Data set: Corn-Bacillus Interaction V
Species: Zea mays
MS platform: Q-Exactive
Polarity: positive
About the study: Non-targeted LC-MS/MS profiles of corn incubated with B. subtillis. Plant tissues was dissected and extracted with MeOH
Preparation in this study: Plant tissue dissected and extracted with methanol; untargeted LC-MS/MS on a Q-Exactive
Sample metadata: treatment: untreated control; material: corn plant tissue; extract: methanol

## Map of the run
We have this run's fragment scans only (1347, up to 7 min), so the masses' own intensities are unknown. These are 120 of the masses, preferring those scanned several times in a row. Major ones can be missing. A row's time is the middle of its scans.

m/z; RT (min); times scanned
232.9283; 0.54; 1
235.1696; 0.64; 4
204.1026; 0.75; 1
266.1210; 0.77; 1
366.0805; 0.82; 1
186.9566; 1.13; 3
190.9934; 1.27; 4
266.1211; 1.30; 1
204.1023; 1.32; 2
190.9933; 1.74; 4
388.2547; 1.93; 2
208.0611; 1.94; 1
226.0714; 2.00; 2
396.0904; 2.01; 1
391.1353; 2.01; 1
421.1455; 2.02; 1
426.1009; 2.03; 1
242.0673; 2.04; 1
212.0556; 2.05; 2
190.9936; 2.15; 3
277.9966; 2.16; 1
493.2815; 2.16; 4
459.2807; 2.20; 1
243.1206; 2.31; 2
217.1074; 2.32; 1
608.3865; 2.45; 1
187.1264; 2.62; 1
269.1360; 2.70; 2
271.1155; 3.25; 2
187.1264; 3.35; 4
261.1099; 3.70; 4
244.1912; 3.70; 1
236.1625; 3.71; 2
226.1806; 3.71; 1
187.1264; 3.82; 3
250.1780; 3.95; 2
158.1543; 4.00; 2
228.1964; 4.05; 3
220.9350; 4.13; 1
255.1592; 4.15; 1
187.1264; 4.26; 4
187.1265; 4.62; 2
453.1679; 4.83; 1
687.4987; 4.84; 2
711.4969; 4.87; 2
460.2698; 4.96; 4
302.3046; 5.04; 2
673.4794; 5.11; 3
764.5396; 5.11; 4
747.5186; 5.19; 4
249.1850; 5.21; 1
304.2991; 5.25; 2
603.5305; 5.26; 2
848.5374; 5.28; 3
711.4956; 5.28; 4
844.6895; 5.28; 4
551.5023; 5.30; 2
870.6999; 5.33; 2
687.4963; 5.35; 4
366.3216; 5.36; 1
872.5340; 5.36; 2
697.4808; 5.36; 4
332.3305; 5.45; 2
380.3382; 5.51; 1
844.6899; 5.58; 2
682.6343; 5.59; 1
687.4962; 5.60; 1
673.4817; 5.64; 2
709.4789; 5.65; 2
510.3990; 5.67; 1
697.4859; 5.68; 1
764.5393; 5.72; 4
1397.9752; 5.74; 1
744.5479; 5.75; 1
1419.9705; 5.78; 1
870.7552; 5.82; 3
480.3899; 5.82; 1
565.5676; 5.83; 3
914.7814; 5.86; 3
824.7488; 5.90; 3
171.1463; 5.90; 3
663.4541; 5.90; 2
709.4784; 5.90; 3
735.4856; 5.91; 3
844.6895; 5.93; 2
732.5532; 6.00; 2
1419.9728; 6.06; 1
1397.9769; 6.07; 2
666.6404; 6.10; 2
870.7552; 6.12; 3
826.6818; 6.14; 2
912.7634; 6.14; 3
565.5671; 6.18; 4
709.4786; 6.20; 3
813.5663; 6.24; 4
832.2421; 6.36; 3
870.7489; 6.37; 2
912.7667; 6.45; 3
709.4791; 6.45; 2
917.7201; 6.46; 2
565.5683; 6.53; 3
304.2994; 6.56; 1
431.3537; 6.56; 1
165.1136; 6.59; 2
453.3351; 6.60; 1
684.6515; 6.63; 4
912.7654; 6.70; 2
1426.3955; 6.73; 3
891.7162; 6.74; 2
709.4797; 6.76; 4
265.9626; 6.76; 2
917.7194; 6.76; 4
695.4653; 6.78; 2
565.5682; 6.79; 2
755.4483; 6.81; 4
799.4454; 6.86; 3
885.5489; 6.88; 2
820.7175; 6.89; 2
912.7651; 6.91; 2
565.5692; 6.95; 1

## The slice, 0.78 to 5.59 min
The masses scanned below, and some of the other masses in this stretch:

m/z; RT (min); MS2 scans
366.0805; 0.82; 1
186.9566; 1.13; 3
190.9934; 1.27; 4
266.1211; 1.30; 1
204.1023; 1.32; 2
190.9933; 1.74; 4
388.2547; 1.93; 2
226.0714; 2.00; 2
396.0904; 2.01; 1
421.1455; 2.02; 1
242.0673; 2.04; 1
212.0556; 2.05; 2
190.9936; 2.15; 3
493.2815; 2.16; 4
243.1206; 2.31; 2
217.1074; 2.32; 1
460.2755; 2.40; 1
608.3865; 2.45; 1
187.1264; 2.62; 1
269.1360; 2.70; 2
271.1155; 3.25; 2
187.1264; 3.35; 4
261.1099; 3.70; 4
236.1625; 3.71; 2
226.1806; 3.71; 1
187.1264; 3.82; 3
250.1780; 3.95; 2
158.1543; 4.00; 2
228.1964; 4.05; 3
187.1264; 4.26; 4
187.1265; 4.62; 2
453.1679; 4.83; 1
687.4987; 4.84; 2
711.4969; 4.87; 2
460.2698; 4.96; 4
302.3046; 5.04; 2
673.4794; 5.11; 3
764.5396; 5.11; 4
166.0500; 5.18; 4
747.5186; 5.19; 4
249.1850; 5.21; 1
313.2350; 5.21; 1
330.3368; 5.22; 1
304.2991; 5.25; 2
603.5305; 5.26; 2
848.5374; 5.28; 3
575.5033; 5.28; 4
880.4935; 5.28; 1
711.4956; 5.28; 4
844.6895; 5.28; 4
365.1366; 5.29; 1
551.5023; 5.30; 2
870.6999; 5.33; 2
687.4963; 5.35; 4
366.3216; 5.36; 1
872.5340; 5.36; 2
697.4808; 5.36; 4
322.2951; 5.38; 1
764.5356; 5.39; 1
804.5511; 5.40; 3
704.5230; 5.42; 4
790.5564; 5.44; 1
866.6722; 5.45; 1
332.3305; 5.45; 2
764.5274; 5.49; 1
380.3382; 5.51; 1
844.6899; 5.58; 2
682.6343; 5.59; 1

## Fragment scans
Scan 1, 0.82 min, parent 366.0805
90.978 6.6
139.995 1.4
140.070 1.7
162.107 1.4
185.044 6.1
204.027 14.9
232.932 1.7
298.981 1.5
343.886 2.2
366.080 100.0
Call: C14H17NNaO9+; most likely C14H17NO9 as [M+Na]+. No structure assigned.
Annotated peaks: 139.995 C3H3NNaO4+ | 140.070 C7H10NO2+ | 185.044 C8H9O5+ | 204.027 C8H7NNaO4+ | 366.080 precursor

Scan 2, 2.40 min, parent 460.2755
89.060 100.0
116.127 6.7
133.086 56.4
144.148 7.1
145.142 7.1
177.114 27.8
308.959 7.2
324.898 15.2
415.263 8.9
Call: The ion is C19H42NO11+. Class: Carboxylic acids and derivatives.
Annotated peaks: 89.060 C4H9O2+ | 133.086 C6H13O3+ | 177.114 C11H15NO+•

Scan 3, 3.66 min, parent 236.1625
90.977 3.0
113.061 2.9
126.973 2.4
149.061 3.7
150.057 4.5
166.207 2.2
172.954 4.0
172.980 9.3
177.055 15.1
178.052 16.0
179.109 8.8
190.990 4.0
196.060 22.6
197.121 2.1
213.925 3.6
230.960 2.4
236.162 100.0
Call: The ion is C12H23NNaO2+. Another ion of the same compound would help confirm this.

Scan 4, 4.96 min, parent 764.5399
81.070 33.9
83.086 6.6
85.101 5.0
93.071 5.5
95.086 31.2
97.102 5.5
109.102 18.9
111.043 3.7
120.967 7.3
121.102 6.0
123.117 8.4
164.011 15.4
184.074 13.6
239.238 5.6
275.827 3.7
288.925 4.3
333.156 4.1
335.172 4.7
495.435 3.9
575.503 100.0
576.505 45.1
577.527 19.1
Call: PG 34:2, C40H75O10P, [M+NH4]+; phosphatidylglycerol (or its isomer BMP) by its class-specific fragments.
Annotated peaks: 81.070 C6H9+ | 83.086 C6H11+ | 85.101 C6H13+ | 93.071 C7H9+ | 95.086 C7H11+ | 97.102 C7H13+ | 109.102 C8H13+ | 121.102 C9H13+ | 123.117 C9H15+ | 164.011 C4H7NO4P+ | 239.238 C16H31O+ | 575.503 C37H67O4+

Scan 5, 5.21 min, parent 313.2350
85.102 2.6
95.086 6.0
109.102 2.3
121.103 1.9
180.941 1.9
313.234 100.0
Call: C16H34NaO4+; most likely C16H34O4 as [M+Na]+. No structure assigned. Class: Organooxygen compounds. Another ion of the same compound would help confirm this.
Annotated peaks: 85.102 C6H13+ | 95.086 C7H11+ | 109.102 C8H13+ | 313.234 precursor

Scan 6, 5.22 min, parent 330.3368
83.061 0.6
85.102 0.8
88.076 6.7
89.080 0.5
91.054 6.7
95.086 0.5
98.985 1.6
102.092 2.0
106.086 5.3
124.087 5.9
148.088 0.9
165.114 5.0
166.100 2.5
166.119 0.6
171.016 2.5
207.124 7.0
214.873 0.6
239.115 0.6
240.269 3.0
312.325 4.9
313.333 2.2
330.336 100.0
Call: The ion is C20H44NO2+. This scan alone may not settle the call.

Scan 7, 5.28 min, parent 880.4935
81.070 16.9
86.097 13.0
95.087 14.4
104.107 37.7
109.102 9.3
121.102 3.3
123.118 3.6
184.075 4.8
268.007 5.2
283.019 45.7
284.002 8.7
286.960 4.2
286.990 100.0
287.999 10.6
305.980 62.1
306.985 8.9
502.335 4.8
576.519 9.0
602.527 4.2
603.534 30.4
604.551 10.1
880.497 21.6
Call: Low-mass fragments fit 109.102 C8H13+, 104.107 C5H14NO+, 95.087 C7H11+, 86.097 C5H12N+, 81.070 C6H9+. Possible markers: 104.107 (choline).

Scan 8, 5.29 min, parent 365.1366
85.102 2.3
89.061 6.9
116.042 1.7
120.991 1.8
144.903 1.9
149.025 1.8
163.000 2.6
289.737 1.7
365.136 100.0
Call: [M+Na]+ of C20H22O5; a weak lead is Di(propylene glycol) dibenzoate, CC(COCC(C)OC(=O)c1ccccc1)OC(=O)c1ccccc1 or something close to it. Another ion of the same compound would help confirm this.
Annotated peaks: 85.102 C6H13+ | 163.000 C6H4NaO4+ | 365.136 precursor

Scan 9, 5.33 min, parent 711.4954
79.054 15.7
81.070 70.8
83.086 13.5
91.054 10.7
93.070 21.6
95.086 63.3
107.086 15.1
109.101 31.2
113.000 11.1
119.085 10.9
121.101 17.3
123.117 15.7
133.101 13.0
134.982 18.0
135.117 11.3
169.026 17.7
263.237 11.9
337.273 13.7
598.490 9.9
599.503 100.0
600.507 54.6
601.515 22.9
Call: [M+H]+ of C40H71O8P; a weak lead is CCCCCC=CCC=CCCCCCCCC(=O)OCC(COP(=O)(O)OC)OC(=O)CCCCCCCC=CCC=CCCCCC or something close to it. Class: Glycerophospholipids.
Annotated peaks: 79.054 C6H7+ | 81.070 C6H9+ | 83.086 C6H11+ | 91.054 C7H7+ | 93.070 C7H9+ | 95.086 C7H11+ | 107.086 C8H11+ | 109.101 C8H13+ | 113.000 CH6O4P+ | 119.085 C9H11+ | 121.101 C9H13+ | 123.117 C9H15+ | 133.101 C10H13+ | 135.117 C10H15+ | 169.026 C4H10O5P+ | 263.237 C18H31O+ | 337.273 C21H37O3+ | 599.503 C39H67O4+

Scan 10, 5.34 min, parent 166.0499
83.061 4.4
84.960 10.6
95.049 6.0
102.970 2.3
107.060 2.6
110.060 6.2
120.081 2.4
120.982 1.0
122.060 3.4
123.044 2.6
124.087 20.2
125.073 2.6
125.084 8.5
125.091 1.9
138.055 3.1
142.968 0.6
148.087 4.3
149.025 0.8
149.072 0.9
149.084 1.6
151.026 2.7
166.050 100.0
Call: C8H8NO3+; most likely C8H7NO3 as [M+H]+. No structure assigned.

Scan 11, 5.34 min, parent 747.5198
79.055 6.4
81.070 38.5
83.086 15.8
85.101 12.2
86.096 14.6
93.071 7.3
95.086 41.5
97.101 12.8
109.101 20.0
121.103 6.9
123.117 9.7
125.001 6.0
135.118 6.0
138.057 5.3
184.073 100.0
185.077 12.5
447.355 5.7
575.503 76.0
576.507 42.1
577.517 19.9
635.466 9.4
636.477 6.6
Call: This mass peaks at the same time as that of scan 4, and the two masses fit one molecule, C40H75O10P, as [M+NH4]+ there and [M+H]+ here. Going by this scan only: Low-mass fragments fit 123.117 C9H15+, 109.101 C8H13+, 97.101 C7H13+, 95.086 C7H11+, 93.071 C7H9+, 86.096 C5H12N+, 85.101 C6H13+, 83.086 C6H11+, 81.070 C6H9+, 79.055 C6H7+.

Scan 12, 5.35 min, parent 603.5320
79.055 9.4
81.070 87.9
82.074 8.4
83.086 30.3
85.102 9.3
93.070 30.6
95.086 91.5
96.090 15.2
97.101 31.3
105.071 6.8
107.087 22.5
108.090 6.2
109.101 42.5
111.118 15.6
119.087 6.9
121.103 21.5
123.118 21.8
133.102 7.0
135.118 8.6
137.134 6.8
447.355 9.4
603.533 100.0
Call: C39H71O4+; most likely C39H72O5 as [M+H-H2O]+. No structure assigned. Class: Glycerolipids.
Annotated peaks: 79.055 C6H7+ | 81.070 C6H9+ | 83.086 C6H11+ | 85.102 C6H13+ | 93.070 C7H9+ | 95.086 C7H11+ | 97.101 C7H13+ | 105.071 C8H9+ | 107.087 C8H11+ | 109.101 C8H13+ | 603.533 precursor

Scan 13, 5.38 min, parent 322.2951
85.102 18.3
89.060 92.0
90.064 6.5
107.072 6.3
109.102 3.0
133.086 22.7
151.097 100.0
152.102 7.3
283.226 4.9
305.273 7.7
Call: [M+NH4]+ of C17H36O4; a weak lead is 2-[2-(2-undecoxyethoxy)ethoxy]ethanol, CCCCCCCCCCCOCCOCCOCCO or something close to it. Class: Organooxygen compounds.
Annotated peaks: 85.102 C6H13+ | 151.097 C6H15O4+

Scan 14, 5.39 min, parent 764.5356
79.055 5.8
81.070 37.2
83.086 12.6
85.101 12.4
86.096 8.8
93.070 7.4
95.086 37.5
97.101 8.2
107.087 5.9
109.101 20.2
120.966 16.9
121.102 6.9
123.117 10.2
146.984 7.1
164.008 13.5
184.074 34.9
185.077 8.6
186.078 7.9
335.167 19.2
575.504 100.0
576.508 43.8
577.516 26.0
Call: Low-mass fragments fit 123.117 C9H15+, 109.101 C8H13+, 97.101 C7H13+, 95.086 C7H11+, 93.070 C7H9+, 86.096 C5H12N+, 85.101 C6H13+, 83.086 C6H11+, 81.070 C6H9+, 79.055 C6H7+.

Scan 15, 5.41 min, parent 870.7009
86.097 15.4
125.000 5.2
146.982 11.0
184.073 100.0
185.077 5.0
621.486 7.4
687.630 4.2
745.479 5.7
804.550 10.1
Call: C50H97NO8P+; most likely C50H96NO8P as [M+H]+. No structure assigned. Class: Glycerophospholipids.
Annotated peaks: 86.097 C5H12N+ | 125.000 C2H6O4P+ | 184.073 C5H15NO4P+ | 621.486 C34H70O7P+ | 687.630 C45H83O4+

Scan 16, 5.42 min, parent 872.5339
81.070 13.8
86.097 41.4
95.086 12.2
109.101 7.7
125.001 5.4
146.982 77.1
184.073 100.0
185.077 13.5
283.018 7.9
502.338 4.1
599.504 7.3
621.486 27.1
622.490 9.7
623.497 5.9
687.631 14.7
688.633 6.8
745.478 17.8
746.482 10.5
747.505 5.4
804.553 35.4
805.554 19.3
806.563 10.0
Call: Low-mass fragments fit 109.101 C8H13+, 95.086 C7H11+, 86.097 C5H12N+, 81.070 C6H9+.

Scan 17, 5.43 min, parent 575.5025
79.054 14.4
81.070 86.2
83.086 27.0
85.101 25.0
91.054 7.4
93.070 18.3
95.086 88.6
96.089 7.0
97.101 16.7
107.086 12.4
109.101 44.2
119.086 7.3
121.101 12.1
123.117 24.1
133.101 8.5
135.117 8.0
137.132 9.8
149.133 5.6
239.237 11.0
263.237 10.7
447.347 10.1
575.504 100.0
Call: Candidate ion formulas, none certain: C37H67O4+ 0.78. Assuming C37H67O4+: fragment formulas: 447.347 C28H47O4+, 263.237 C18H31O+, 239.237 C16H31O+, 149.133 C11H17+, 137.132 C10H17+, 135.117 C10H15+, 133.101 C10H13+, 123.117 C9H15+, 121.101 C9H13+, 119.086 C9H11+, 109.101 C8H13+, 107.086 C8H11+, 97.101 C7H13+, 95.086 C7H11+, 93.070 C7H9+, 91.054 C7H7+, 85.101 C6H13+, 83.086 C6H11+, 81.070 C6H9+, 79.054 C6H7+.

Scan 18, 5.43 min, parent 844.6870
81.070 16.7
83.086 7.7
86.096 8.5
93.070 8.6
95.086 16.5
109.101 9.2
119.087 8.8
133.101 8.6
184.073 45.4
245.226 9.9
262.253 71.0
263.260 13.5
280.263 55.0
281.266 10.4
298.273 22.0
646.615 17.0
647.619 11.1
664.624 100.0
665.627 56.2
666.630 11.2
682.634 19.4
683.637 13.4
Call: Precursor loses C6H10O5 to 682.634, C6H12O6 to 664.624. Low-mass fragments fit 133.101 C10H13+, 109.101 C8H13+, 95.086 C7H11+, 93.070 C7H9+, 86.096 C5H12N+, 83.086 C6H11+, 81.070 C6H9+. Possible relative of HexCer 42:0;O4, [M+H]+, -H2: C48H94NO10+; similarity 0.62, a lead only.

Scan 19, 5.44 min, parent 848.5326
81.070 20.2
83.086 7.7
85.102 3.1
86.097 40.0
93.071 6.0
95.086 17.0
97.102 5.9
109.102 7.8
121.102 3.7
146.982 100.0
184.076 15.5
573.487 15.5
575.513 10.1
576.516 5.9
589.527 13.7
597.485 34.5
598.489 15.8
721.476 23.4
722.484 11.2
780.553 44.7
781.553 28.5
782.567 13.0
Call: Low-mass fragments fit 97.102 C7H13+, 95.086 C7H11+, 93.071 C7H9+, 86.097 C5H12N+, 83.086 C6H11+, 81.070 C6H9+.

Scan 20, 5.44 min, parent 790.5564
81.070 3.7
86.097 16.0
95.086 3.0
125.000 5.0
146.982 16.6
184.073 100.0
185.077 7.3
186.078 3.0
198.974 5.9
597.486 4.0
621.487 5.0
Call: C42H81NO10P+; most likely C42H80NO10P as [M+H]+. No structure assigned. Class: Glycerophospholipids.
Annotated peaks: 86.097 C5H12N+ | 125.000 C2H6O4P+ | 184.073 C5H15NO4P+

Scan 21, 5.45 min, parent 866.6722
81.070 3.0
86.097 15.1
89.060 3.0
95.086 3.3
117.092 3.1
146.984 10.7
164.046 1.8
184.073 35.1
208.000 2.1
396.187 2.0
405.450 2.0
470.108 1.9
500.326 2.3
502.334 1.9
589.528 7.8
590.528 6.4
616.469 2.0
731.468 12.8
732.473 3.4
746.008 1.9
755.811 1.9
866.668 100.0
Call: Low-mass fragments fit 117.092 C6H13O2+, 95.086 C7H11+, 89.060 C4H9O2+, 86.097 C5H12N+, 81.070 C6H9+.

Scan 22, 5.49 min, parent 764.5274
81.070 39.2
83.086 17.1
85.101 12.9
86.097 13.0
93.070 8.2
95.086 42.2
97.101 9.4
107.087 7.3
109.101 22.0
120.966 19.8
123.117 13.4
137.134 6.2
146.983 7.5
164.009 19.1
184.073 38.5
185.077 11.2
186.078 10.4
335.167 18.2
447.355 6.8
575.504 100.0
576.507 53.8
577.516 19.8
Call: Low-mass fragments fit 123.117 C9H15+, 109.101 C8H13+, 97.101 C7H13+, 95.086 C7H11+, 93.070 C7H9+, 86.097 C5H12N+, 85.101 C6H13+, 83.086 C6H11+, 81.070 C6H9+.

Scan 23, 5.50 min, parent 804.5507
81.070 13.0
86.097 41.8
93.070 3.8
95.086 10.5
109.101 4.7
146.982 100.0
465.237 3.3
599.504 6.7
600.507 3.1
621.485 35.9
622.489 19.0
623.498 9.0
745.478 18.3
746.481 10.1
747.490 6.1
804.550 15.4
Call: Tentatively the lipid PC 36:4 (C44H80NO8P, [M+Na]+).
Annotated peaks: 81.070 C6H9+ | 86.097 C5H12N+ | 95.086 C7H11+ | 109.101 C8H13+ | 146.982 C2H5NaO4P+ | 745.478 C41H71NaO8P+ (C3H9N lost) | 747.490 C41H73NaO8P+ (C3H7N lost) | 804.550 precursor

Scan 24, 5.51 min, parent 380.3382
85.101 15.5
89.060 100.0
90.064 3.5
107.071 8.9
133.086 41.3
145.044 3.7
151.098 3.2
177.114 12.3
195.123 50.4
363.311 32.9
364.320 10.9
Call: [M+NH4]+ of C20H42O5; probably 3,6,9,12-Tetraoxatetracosan-1-ol, CCCCCCCCCCCCOCCOCCOCCOCCO or a near isomer. Class: Organooxygen compounds.
Annotated peaks: 85.101 C6H13+ | 107.071 C4H11O3+ | 195.123 C8H19O5+ | 363.311 C20H43O5+ (NH3 lost)

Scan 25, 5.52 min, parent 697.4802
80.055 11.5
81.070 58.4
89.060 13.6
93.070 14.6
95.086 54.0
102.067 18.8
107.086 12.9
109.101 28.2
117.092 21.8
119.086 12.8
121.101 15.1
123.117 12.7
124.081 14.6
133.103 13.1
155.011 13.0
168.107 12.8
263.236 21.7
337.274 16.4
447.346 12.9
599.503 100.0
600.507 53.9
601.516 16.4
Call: Tentatively the lipid PA 36:4 (C39H69O8P, [M+H]+).
Annotated peaks: 81.070 C6H9+ | 93.070 C7H9+ | 95.086 C7H11+ | 107.086 C8H11+ | 109.101 C8H13+ | 119.086 C9H11+ | 121.101 C9H13+ | 123.117 C9H15+ | 155.011 C3H8O5P+ | 263.236 C18H31O+ | 337.274 C21H37O3+ | 447.346 C28H47O4+ | 599.503 C39H67O4+ (H3PO4 lost) | 601.516 C39H69O4+ (HO4P lost)

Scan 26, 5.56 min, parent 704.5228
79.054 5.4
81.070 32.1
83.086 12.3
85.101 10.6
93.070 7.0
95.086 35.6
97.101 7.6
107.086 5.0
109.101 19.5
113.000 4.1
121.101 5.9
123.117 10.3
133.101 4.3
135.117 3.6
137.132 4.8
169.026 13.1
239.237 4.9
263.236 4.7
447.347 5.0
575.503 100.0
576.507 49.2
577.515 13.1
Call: [M+NH4]+ of C38H71O8P; a weak lead is CCCCCC=CCC=CCCCCCCCC(=O)OC(COC(=O)CCCCCCCCCCCCCCC)COP(=O)(O)OC or something close to it. Class: Glycerophospholipids.
Annotated peaks: 79.054 C6H7+ | 81.070 C6H9+ | 83.086 C6H11+ | 85.101 C6H13+ | 93.070 C7H9+ | 95.086 C7H11+ | 97.101 C7H13+ | 107.086 C8H11+ | 109.101 C8H13+ | 113.000 CH6O4P+ | 121.101 C9H13+ | 123.117 C9H15+ | 133.101 C10H13+ | 137.132 C10H17+ | 169.026 C4H10O5P+ | 239.237 C16H31O+ | 263.236 C18H31O+ | 575.503 C37H67O4+

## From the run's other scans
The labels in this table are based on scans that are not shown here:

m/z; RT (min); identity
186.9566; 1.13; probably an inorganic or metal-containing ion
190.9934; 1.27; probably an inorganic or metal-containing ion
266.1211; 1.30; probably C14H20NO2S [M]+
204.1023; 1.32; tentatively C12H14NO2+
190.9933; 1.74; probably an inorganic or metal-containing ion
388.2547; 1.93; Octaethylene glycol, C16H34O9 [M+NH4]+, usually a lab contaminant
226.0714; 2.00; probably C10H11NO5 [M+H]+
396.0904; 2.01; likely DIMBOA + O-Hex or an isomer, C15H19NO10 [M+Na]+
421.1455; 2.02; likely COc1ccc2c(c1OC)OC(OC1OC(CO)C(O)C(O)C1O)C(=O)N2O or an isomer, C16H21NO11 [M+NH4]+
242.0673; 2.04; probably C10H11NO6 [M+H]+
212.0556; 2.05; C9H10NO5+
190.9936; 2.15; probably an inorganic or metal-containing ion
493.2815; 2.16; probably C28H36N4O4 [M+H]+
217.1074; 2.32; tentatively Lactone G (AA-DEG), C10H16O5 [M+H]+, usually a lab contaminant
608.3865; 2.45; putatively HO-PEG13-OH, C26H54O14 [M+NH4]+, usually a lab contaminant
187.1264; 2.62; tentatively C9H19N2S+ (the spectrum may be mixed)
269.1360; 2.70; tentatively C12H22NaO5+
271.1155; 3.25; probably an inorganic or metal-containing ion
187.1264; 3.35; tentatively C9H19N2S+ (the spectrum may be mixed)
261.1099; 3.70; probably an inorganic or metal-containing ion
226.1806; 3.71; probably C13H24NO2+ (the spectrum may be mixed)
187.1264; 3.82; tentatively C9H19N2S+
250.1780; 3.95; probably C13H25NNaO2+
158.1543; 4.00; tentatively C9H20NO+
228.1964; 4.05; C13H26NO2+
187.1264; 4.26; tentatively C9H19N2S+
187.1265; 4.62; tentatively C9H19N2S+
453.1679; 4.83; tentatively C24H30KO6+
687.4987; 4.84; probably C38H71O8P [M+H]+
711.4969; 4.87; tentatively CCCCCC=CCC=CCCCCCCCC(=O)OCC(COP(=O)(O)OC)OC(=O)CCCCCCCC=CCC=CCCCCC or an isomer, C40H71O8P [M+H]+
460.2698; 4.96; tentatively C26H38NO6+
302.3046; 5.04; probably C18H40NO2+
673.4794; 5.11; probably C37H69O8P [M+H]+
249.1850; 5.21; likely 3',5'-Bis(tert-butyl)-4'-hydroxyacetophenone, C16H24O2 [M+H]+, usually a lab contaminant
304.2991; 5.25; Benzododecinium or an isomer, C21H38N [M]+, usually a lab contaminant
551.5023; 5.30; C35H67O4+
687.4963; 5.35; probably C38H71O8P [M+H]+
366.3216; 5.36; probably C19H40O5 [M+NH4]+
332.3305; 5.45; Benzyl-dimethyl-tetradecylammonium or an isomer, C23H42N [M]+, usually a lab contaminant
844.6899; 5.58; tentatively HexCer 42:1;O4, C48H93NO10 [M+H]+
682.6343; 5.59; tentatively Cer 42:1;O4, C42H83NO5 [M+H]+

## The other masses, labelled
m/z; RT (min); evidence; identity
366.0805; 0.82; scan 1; probably C14H17NO9 [M+Na]+
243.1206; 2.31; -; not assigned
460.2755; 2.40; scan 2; C19H42NO11+
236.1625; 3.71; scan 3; probably C12H23NNaO2+
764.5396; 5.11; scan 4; PG 34:2 or its isomer BMP, C40H75O10P [M+NH4]+
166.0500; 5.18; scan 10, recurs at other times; probably C8H7NO3 [M+H]+ (perhaps background, or a peak's tail)
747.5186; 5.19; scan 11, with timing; probably [M+H]+ of the molecule that gives 764.5396 (PG 34:2 or its isomer BMP)
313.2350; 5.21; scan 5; probably C16H34O4 [M+Na]+
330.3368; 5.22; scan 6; probably C20H44NO2+
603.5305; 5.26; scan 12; probably C39H72O5 [M+H-H2O]+
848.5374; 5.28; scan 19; not assigned
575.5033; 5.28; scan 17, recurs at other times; not assigned (perhaps background, or a peak's tail)
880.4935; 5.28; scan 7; not assigned
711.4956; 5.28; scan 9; tentatively CCCCCC=CCC=CCCCCCCCC(=O)OCC(COP(=O)(O)OC)OC(=O)CCCCCCCC=CCC=CCCCCC or an isomer, C40H71O8P [M+H]+
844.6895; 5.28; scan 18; not assigned
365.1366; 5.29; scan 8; tentatively Di(propylene glycol) dibenzoate or an isomer, C20H22O5 [M+Na]+, usually a lab contaminant
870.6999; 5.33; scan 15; probably C50H96NO8P [M+H]+
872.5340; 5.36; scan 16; not assigned
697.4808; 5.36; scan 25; tentatively PA 36:4, C39H69O8P [M+H]+
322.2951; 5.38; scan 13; tentatively 2-[2-(2-undecoxyethoxy)ethoxy]ethanol or an isomer, C17H36O4 [M+NH4]+, usually a lab contaminant
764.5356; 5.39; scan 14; not assigned
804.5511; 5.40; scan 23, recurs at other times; tentatively PC 36:4, C44H80NO8P [M+Na]+ (perhaps background, or a peak's tail)
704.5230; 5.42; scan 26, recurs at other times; tentatively CCCCCC=CCC=CCCCCCCCC(=O)OC(COC(=O)CCCCCCCCCCCCCCC)COP(=O)(O)OC or an isomer, C38H71O8P [M+NH4]+ (perhaps background, or a peak's tail)
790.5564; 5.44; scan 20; probably C42H80NO10P [M+H]+
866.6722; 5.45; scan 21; not assigned
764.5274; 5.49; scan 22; not assigned
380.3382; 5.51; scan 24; likely 3,6,9,12-Tetraoxatetracosan-1-ol or an isomer, C20H42O5 [M+NH4]+, usually a lab contaminant

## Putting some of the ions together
- At 5.11 min, 2 masses probably come from one molecule, PG 34:2 or its isomer BMP (C40H75O10P): 764.5396 [M+NH4]+ and 747.5186 [M+H]+.